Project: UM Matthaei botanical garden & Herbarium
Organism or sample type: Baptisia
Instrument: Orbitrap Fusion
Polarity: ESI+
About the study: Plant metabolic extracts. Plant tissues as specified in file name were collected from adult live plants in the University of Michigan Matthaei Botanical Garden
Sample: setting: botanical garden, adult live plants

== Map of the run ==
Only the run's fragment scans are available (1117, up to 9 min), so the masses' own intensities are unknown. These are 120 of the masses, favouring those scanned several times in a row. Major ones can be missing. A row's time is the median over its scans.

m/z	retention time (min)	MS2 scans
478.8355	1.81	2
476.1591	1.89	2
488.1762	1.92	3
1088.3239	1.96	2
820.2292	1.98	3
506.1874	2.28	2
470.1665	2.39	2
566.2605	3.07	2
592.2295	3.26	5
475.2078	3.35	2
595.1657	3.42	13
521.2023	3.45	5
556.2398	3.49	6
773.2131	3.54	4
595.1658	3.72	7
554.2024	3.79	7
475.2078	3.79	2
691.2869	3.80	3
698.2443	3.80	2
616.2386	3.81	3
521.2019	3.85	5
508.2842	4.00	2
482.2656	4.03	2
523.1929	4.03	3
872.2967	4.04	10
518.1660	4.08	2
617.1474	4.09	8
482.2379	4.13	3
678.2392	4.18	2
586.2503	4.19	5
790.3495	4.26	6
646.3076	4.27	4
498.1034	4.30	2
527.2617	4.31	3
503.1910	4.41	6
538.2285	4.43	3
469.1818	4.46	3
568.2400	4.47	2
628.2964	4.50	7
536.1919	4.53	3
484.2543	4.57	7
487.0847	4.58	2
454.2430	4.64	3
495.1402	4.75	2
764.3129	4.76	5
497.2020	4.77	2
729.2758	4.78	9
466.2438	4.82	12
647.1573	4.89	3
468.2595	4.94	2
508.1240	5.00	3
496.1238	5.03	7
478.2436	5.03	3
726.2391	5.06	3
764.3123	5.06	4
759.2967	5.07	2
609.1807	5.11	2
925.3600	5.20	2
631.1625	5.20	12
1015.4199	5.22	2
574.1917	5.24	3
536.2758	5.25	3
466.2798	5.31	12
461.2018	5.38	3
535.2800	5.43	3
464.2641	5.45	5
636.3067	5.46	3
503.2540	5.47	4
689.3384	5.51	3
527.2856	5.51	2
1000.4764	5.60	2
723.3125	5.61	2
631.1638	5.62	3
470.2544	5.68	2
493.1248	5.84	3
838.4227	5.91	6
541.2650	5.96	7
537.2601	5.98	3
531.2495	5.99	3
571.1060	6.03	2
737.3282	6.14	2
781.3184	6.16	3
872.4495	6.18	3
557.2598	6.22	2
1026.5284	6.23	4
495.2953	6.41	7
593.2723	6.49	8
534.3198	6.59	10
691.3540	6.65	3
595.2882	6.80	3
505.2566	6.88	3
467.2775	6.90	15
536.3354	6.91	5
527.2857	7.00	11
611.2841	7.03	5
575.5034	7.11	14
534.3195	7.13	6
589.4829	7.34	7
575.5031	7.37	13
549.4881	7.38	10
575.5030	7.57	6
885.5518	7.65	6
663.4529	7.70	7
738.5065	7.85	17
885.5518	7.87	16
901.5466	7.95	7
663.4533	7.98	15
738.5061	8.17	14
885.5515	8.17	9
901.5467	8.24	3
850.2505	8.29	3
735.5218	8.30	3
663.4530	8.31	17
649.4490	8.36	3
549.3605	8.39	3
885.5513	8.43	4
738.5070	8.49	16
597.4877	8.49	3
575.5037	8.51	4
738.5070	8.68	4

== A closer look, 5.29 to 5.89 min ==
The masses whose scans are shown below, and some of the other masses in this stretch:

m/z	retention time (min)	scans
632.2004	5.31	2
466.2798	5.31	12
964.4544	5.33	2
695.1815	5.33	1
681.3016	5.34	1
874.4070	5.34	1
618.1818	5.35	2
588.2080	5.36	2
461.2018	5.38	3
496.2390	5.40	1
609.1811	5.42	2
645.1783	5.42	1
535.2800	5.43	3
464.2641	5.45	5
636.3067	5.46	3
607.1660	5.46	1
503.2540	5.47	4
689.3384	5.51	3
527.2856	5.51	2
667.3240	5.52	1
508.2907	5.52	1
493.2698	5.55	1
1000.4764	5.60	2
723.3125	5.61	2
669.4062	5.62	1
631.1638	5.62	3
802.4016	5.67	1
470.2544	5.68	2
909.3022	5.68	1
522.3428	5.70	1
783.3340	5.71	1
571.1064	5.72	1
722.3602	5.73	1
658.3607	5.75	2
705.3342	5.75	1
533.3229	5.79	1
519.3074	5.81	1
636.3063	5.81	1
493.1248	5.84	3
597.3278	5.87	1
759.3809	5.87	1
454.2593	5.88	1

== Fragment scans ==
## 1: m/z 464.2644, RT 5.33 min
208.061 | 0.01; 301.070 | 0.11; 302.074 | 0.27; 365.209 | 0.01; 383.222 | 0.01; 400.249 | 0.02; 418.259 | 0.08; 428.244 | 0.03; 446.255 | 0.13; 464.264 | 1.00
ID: Composition C25H38NO7+; not identified further. This scan alone may not settle the call.

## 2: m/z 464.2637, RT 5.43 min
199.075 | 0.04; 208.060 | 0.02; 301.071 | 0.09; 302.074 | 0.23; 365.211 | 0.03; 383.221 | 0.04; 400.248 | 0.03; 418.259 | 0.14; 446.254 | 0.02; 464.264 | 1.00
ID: Tentative composition C25H38NO7+. This scan alone may not settle the call.

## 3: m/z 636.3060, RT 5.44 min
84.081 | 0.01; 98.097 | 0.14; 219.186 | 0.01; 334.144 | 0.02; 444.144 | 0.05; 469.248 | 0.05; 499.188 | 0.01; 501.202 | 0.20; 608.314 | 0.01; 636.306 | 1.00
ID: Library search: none. Tentative formulas, best first: C38H42N3O6+ 0.09. Low-mass fragments fit 98.097 C6H12N+.

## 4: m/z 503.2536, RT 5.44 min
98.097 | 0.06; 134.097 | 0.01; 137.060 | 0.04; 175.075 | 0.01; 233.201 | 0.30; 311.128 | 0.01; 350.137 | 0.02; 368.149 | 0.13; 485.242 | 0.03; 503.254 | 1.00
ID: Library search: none. Tentative formulas, best first: C22H39N4O7S+ 0.50. The first would be C22H38N4O7S as [M+H]+. Assuming C22H39N4O7S+: peaks explained: 485.242 C22H37N4O6S+, 368.149 C13H26N3O7S+, 350.137 C13H24N3O6S+, 233.201 C15H25N2+, 175.075 C11H11O2+, 137.060 C8H9O2+, 98.097 C6H12N+.

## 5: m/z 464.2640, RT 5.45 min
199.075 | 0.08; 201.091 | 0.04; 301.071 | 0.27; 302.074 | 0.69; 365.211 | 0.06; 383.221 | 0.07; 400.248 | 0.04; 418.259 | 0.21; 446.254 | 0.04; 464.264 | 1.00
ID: Tentative composition C25H38NO7+. This scan alone may not settle the call.

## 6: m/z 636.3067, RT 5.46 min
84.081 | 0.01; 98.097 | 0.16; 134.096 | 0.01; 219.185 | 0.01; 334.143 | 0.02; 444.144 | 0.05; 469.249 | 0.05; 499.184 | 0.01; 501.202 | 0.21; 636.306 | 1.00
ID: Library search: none. Tentative formulas, best first: C38H42N3O6+ 0.24. Low-mass fragments fit 98.097 C6H12N+.

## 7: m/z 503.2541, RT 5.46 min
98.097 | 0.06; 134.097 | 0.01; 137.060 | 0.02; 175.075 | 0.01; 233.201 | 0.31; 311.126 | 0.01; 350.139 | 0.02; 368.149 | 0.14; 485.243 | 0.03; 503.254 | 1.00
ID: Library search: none. Tentative formulas, best first: C30H35N2O5+ 0.88. Assuming C30H35N2O5+: peaks explained: 485.243 C30H33N2O4+, 368.149 C21H22NO5+, 350.139 C21H20NO4+, 233.201 C15H25N2+, 137.060 C8H9O2+, 98.097 C6H12N+. Neutral losses: H2O to 485.243.

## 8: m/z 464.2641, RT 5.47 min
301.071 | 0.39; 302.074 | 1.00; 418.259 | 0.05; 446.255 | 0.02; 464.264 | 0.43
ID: Tentative composition C25H38NO7+. This scan alone may not settle the call. Much of the strong signal is not assigned to this ion.

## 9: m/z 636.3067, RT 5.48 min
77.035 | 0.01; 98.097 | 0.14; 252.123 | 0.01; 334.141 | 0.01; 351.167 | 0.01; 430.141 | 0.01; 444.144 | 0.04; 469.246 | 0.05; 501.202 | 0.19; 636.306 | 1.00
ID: Tentative composition C28H48N3O11S+. The selected precursor is its M+2 isotope peak.

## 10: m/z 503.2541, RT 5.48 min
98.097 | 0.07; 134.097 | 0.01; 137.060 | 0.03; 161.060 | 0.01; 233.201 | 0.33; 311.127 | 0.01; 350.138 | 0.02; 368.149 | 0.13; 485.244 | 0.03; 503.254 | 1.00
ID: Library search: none. Tentative formulas, best first: C30H35N2O5+ 0.89. Assuming C30H35N2O5+: assigned ions: 485.244 C30H33N2O4+, 368.149 C21H22NO5+, 350.138 C21H20NO4+, 233.201 C15H25N2+, 137.060 C8H9O2+, 98.097 C6H12N+. Neutral losses: H2O to 485.244.

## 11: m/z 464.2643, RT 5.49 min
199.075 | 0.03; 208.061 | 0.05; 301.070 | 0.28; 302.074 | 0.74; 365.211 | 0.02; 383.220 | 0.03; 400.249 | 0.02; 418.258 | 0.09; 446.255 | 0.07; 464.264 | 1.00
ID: Tentative composition C25H38NO7+. This scan alone may not settle the call. Much of the strong signal is not assigned to this ion.

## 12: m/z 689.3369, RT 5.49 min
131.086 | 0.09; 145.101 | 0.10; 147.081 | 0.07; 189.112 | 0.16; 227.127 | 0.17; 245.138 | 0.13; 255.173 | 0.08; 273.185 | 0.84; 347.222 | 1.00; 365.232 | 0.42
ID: Composition C33H53O15+; not identified further.
Fragment ions: 131.086 C10H11+; 145.101 C11H13+; 147.081 C10H11O+; 189.112 C9H17O4+; 227.127 C12H19O4+; 245.138 C12H21O5+; 273.185 C18H25O2+; 347.222 C21H31O4+; 365.232 C21H33O5+

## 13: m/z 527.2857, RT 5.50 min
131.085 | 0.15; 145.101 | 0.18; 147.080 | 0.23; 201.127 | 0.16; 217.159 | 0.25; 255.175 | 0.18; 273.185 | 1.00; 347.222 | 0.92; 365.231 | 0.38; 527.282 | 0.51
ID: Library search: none. Tentative formulas, best first: C27H43O10+ 0.78. Assuming C27H43O10+: fragments: 365.231 C21H33O5+, 347.222 C21H31O4+, 273.185 C18H25O2+, 255.175 C18H23O+, 217.159 C15H21O+, 201.127 C14H17O+, 147.080 C10H11O+, 145.101 C11H13+, 131.085 C10H11+. Neutral losses: C6H12O6 to 347.222.

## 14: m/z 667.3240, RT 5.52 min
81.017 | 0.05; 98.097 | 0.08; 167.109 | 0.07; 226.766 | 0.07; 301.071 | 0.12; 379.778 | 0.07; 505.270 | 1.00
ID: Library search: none. Formula: undetermined. Neutral losses: C6H10O5 to 505.270. Low-mass fragments fit 98.097 C6H12N+.

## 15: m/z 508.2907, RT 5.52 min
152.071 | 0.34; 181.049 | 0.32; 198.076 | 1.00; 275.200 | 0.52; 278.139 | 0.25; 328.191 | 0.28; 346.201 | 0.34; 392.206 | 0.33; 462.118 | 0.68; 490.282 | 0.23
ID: Ion C27H42NO8+, likely [M+H]+ of C27H41NO8; structure open.
Fragment ions: 152.071 C8H10NO2+; 181.049 C9H9O4+; 198.076 C9H12NO4+; 275.200 C18H27O2+; 278.139 C15H20NO4+; 328.191 C20H26NO3+; 346.201 C20H28NO4+; 392.206 C21H30NO6+

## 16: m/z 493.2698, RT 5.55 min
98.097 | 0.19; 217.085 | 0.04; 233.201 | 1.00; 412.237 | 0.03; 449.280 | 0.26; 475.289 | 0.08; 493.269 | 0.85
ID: Tentative composition C29H37N2O5+.
Possible structures for C29H36N2O5 [M+H]+ (probability): COc1cc(OC)c2c(C)c(CC(=O)N3CCCC4=CC5CC(CN6CCCCC56)C43)c(=O)oc2c1 (0.22); COc1ccc2c(C)c(CC(=O)N3CCCC4=CC5CC(CN6CCCCC56)C43)c(=O)oc2c1OC (0.17); not listed (0.61)
Fragment ions: 98.097 C6H12N+; 233.201 C15H25N2+; 449.280 C28H37N2O3+ loss of CO2; 493.269 C29H37N2O5+ (precursor)

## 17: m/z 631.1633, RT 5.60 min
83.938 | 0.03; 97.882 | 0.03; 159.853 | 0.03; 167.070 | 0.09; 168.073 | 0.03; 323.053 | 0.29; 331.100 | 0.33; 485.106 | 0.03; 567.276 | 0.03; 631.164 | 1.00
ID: Ion C28H32NaO15+, likely [M+Na]+ of C28H32O15; structure open. Likely class: Flavonoids.
Possible structures for C28H32O15 [M+Na]+ (probability): COc1ccc(-c2oc3cc(OC4OC(CO)C(O)C(O)C4OC4OC(C)C(O)C(O)C4O)cc(O)c3c(=O)c2O)cc1 (0.10); not listed (0.90)
Fragment ions: 167.070 C9H11O3+; 323.053 C16H12NaO6+; 331.100 C12H20NaO9+; 485.106 C22H22NaO11+; 631.164 C28H32NaO15+ (precursor)

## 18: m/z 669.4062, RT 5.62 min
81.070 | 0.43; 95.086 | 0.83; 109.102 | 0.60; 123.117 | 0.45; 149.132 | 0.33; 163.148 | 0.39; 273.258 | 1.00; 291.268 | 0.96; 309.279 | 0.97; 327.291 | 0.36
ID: Ion C32H61O14+, likely [M+H]+ of C32H60O14; structure open.
Fragment ions: 81.070 C6H9+; 95.086 C7H11+; 109.102 C8H13+; 123.117 C9H15+; 149.132 C11H17+; 163.148 C12H19+; 273.258 C20H33+; 291.268 C20H35O+; 309.279 C20H37O2+

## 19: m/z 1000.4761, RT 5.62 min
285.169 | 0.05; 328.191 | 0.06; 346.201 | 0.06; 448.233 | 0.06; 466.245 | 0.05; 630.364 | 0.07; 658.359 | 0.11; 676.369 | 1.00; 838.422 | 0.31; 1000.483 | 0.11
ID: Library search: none. Formula: undetermined. Neutral losses: C6H10O5 to 838.422, C12H20O10 to 676.369.

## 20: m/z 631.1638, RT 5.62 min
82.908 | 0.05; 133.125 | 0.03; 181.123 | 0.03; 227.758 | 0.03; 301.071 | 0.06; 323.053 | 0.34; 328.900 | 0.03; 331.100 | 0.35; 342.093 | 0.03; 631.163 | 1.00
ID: Ion C28H32NaO15+, likely [M+Na]+ of C28H32O15; structure open.
Possible structures for C28H32O15 [M+Na]+ (probability): Diosmin, COc1ccc(-c2cc(=O)c3c(O)cc(OC4OC(COC5OC(C)C(O)C(O)C5O)C(O)C(O)C4O)cc3o2)cc1O (0.17); COc1ccc(-c2oc3cc(OC4OC(CO)C(O)C(O)C4OC4OC(C)C(O)C(O)C4O)cc(O)c3c(=O)c2O)cc1 (0.12); 4',5,7-trihydroxy-3-methoxyflavone-7-O-rutinoside, COc1c(-c2ccc(O)cc2)oc2cc(OC3OC(COC4OC(C)C(O)C(O)C4O)C(O)C(O)C3O)cc(O)c2c1=O (0.08); COc1ccc(-c2oc3cc(OC4OC(C)C(O)C(O)C4O)cc(O)c3c(=O)c2OC2OC(CO)C(O)C(O)C2O)cc1 (0.06); COc1ccc(-c2cc(=O)c3c(O)cc(OC4OCC(O)(COC5OC(C)C(O)C(O)C5O)C(O)C4O)cc3o2)cc1O (0.04); not listed (0.53)
Fragment ions: 181.123 C11H17O2+; 301.071 C16H13O6+; 323.053 C16H12NaO6+; 331.100 C12H20NaO9+; 631.163 C28H32NaO15+ (precursor)

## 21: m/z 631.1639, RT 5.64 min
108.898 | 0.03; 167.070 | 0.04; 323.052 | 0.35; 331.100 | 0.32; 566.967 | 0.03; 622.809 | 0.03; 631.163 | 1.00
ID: Ion C28H32NaO15+, likely [M+Na]+ of C28H32O15; structure open.
Possible structures for C28H32O15 [M+Na]+ (probability): COc1ccc(-c2oc3cc(OC4OC(CO)C(O)C(O)C4OC4OC(C)C(O)C(O)C4O)cc(O)c3c(=O)c2O)cc1 (0.10); not listed (0.90)
Fragment ions: 167.070 C9H11O3+; 323.052 C16H12NaO6+; 331.100 C12H20NaO9+; 631.163 C28H32NaO15+ (precursor)

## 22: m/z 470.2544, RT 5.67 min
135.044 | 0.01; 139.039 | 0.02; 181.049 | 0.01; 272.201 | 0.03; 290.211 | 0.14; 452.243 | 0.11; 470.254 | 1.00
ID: Tentative composition C27H36NO6+.
Fragment ions: 135.044 C8H7O2+; 139.039 C7H7O3+; 181.049 C9H9O4+; 272.201 C18H26NO+; 290.211 C18H28NO2+; 452.243 C27H34NO5+ loss of H2O; 470.254 C27H36NO6+ (precursor)

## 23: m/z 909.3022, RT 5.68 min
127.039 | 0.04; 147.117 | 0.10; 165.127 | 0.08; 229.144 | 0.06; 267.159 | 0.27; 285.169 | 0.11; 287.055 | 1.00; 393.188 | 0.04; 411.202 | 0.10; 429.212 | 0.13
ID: Tentative composition C42H53O22+.
Possible structures for C42H52O22 [M+H]+ (probability): CC(=O)OCC1OC(OC2C(O)C(Oc3c(-c4ccc(O)cc4)oc4c(CC=C(C)C)c(OC5OC(CO)C(O)C(O)C5O)cc(O)c4c3=O)OC(C)C2OC(C)=O)C(O)C(O)C1O (0.22); not listed (0.78)
Fragment ions: 127.039 C6H7O3+; 147.117 C11H15+; 165.127 C11H17O+; 229.144 C12H21O4+; 267.159 C15H23O4+; 285.169 C15H25O5+; 287.055 C15H11O6+; 411.202 C21H31O8+; 429.212 C21H33O9+

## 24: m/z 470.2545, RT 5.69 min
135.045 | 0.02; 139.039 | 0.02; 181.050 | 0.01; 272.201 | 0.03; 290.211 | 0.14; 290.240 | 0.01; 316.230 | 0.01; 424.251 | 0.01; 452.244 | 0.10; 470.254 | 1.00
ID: Tentative composition C27H36NO6+.
Fragment ions: 135.045 C8H7O2+; 139.039 C7H7O3+; 181.050 C9H9O4+; 272.201 C18H26NO+; 290.211 C18H28NO2+; 452.244 C27H34NO5+ loss of H2O; 470.254 C27H36NO6+ (precursor)

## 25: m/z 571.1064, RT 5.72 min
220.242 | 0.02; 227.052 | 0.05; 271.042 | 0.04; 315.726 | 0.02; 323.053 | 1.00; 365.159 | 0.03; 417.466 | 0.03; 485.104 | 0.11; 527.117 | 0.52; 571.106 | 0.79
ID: Ion C25H24NaO14+, likely [M+Na]+ of C25H24O14; structure open.
Fragment ions: 227.052 C8H12NaO6+; 323.053 C16H12NaO6+; 485.104 C22H22NaO11+ loss of C3H2O3; 527.117 C24H24NaO12+ loss of CO2; 571.106 C25H24NaO14+ (precursor)

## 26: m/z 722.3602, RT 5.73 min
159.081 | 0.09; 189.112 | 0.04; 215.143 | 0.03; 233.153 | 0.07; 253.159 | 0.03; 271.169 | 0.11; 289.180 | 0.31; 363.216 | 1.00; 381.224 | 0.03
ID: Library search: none. Tentative formulas, best first: C33H56NO16+ 0.81; C34H60NO11S2+ 0.16. The first would be C33H52O16 as [M+NH4]+. Assuming C33H56NO16+: peaks explained: 363.216 C21H31O5+, 289.180 C18H25O3+, 271.169 C18H23O2+, 233.153 C15H21O2+, 189.112 C9H17O4+, 159.081 C11H11O+.

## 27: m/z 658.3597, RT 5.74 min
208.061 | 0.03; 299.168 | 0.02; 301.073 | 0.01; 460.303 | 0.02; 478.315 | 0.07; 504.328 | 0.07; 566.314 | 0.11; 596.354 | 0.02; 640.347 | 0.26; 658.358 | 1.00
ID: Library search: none. Tentative formulas, best first: C31H57NNaO10S+ 0.11.

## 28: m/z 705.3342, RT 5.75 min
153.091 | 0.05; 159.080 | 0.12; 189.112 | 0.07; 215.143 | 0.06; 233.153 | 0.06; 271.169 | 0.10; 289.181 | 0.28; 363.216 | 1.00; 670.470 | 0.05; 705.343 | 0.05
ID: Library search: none. Tentative formulas, best first: C33H53O16+ 0.51. The first would be C33H52O16 as [M+H]+. Assuming C33H53O16+: assigned product ions: 363.216 C21H31O5+, 289.181 C18H25O3+, 271.169 C18H23O2+, 233.153 C15H21O2+, 215.143 C15H19O+, 189.112 C9H17O4+, 159.080 C11H11O+, 153.091 C9H13O2+.

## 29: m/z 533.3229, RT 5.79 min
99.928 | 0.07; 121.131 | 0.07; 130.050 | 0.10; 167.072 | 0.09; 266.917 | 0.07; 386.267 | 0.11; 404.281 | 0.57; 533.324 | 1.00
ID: Tentative composition C29H45N2O7+.
Fragment ions: 130.050 C5H8NO3+; 404.281 C24H38NO4+; 533.324 C29H45N2O7+ (precursor)

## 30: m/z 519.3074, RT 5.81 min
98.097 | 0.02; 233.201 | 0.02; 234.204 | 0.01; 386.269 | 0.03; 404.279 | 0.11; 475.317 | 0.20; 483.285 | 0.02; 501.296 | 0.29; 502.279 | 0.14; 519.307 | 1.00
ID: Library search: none. Tentative formulas, best first: C28H43N2O7+ 0.83. Assuming C28H43N2O7+: assigned product ions: 502.279 C28H40NO7+, 501.296 C28H41N2O6+, 483.285 C28H39N2O5+, 475.317 C27H43N2O5+, 404.279 C24H38NO4+, 386.269 C24H36NO3+, 233.201 C15H25N2+, 98.097 C6H12N+. Neutral losses: H2O to 501.296, CO2 to 475.317.

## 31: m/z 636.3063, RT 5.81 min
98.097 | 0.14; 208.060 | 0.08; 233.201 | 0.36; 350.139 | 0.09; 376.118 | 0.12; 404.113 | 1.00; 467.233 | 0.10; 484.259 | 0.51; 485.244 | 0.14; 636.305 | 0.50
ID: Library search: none. Tentative formulas, best first: C38H42N3O6+ 0.15. Low-mass fragments fit 98.097 C6H12N+.

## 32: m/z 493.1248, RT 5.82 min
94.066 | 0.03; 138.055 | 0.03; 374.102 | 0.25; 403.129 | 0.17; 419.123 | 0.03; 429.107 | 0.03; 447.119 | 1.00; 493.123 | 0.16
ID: Ion C25H21N2O9+, likely [M+H]+ of C25H20N2O9; structure open.
Fragment ions: 374.102 C22H16NO5+; 403.129 C23H19N2O5+ loss of C2H2O4; 447.119 C24H19N2O7+ loss of CH2O2; 493.123 C25H21N2O9+ (precursor)

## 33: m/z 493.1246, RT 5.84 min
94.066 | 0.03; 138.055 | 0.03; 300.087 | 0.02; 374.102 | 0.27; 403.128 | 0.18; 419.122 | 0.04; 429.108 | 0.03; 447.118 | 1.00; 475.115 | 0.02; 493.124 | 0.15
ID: Ion C25H21N2O9+, likely [M+H]+ of C25H20N2O9; structure open.
Fragment ions: 374.102 C22H16NO5+; 403.128 C23H19N2O5+ loss of C2H2O4; 447.118 C24H19N2O7+ loss of CH2O2; 493.124 C25H21N2O9+ (precursor)

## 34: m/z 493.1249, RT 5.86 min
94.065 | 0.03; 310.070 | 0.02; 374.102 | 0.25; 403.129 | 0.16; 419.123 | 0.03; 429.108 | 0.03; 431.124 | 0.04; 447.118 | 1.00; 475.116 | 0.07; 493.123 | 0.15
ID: Ion C25H21N2O9+, likely [M+H]+ of C25H20N2O9; structure open.
Fragment ions: 374.102 C22H16NO5+; 403.129 C23H19N2O5+ loss of C2H2O4; 447.118 C24H19N2O7+ loss of CH2O2; 493.123 C25H21N2O9+ (precursor)

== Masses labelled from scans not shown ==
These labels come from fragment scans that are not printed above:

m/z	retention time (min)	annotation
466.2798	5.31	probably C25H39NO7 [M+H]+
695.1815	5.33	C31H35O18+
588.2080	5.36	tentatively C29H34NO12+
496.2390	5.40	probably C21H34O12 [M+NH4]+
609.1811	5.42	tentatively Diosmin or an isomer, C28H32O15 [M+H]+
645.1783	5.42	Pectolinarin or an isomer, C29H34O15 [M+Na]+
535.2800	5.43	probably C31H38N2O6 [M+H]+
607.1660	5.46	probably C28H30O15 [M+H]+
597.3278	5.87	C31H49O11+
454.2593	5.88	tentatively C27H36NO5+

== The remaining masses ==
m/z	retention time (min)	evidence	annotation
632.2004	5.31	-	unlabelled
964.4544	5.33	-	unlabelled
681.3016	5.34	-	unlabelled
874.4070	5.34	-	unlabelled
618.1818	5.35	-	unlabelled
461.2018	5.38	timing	probably [M+H-H2O]+ of the molecule that gives 496.2390 (C21H34O12)
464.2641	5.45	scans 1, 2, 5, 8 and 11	probably C25H38NO7+
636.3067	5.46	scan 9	perhaps an isotope peak of C28H48N3O11S+
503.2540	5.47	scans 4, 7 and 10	unlabelled
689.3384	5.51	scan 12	C33H53O15+
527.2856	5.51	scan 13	unlabelled
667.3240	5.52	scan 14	unlabelled
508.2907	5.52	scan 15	probably C27H41NO8 [M+H]+
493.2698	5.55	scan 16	tentatively C29H37N2O5+
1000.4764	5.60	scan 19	unlabelled
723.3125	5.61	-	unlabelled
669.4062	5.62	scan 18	probably C32H60O14 [M+H]+
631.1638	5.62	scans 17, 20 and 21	probably C28H32O15 [M+Na]+
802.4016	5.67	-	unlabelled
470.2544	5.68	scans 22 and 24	tentatively C27H36NO6+
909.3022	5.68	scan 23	tentatively C42H53O22+
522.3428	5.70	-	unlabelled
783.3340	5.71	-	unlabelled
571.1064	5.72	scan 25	probably C25H24O14 [M+Na]+
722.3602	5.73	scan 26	unlabelled
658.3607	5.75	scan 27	unlabelled
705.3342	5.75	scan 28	unlabelled
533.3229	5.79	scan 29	tentatively C29H45N2O7+
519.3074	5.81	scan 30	unlabelled
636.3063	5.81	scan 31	unlabelled
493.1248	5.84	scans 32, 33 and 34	probably C25H20N2O9 [M+H]+
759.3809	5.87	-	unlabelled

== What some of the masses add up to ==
- At 5.40 min, 2 masses probably come from one molecule, C21H34O12: 496.2390 [M+NH4]+ and 461.2018 [M+H-H2O]+.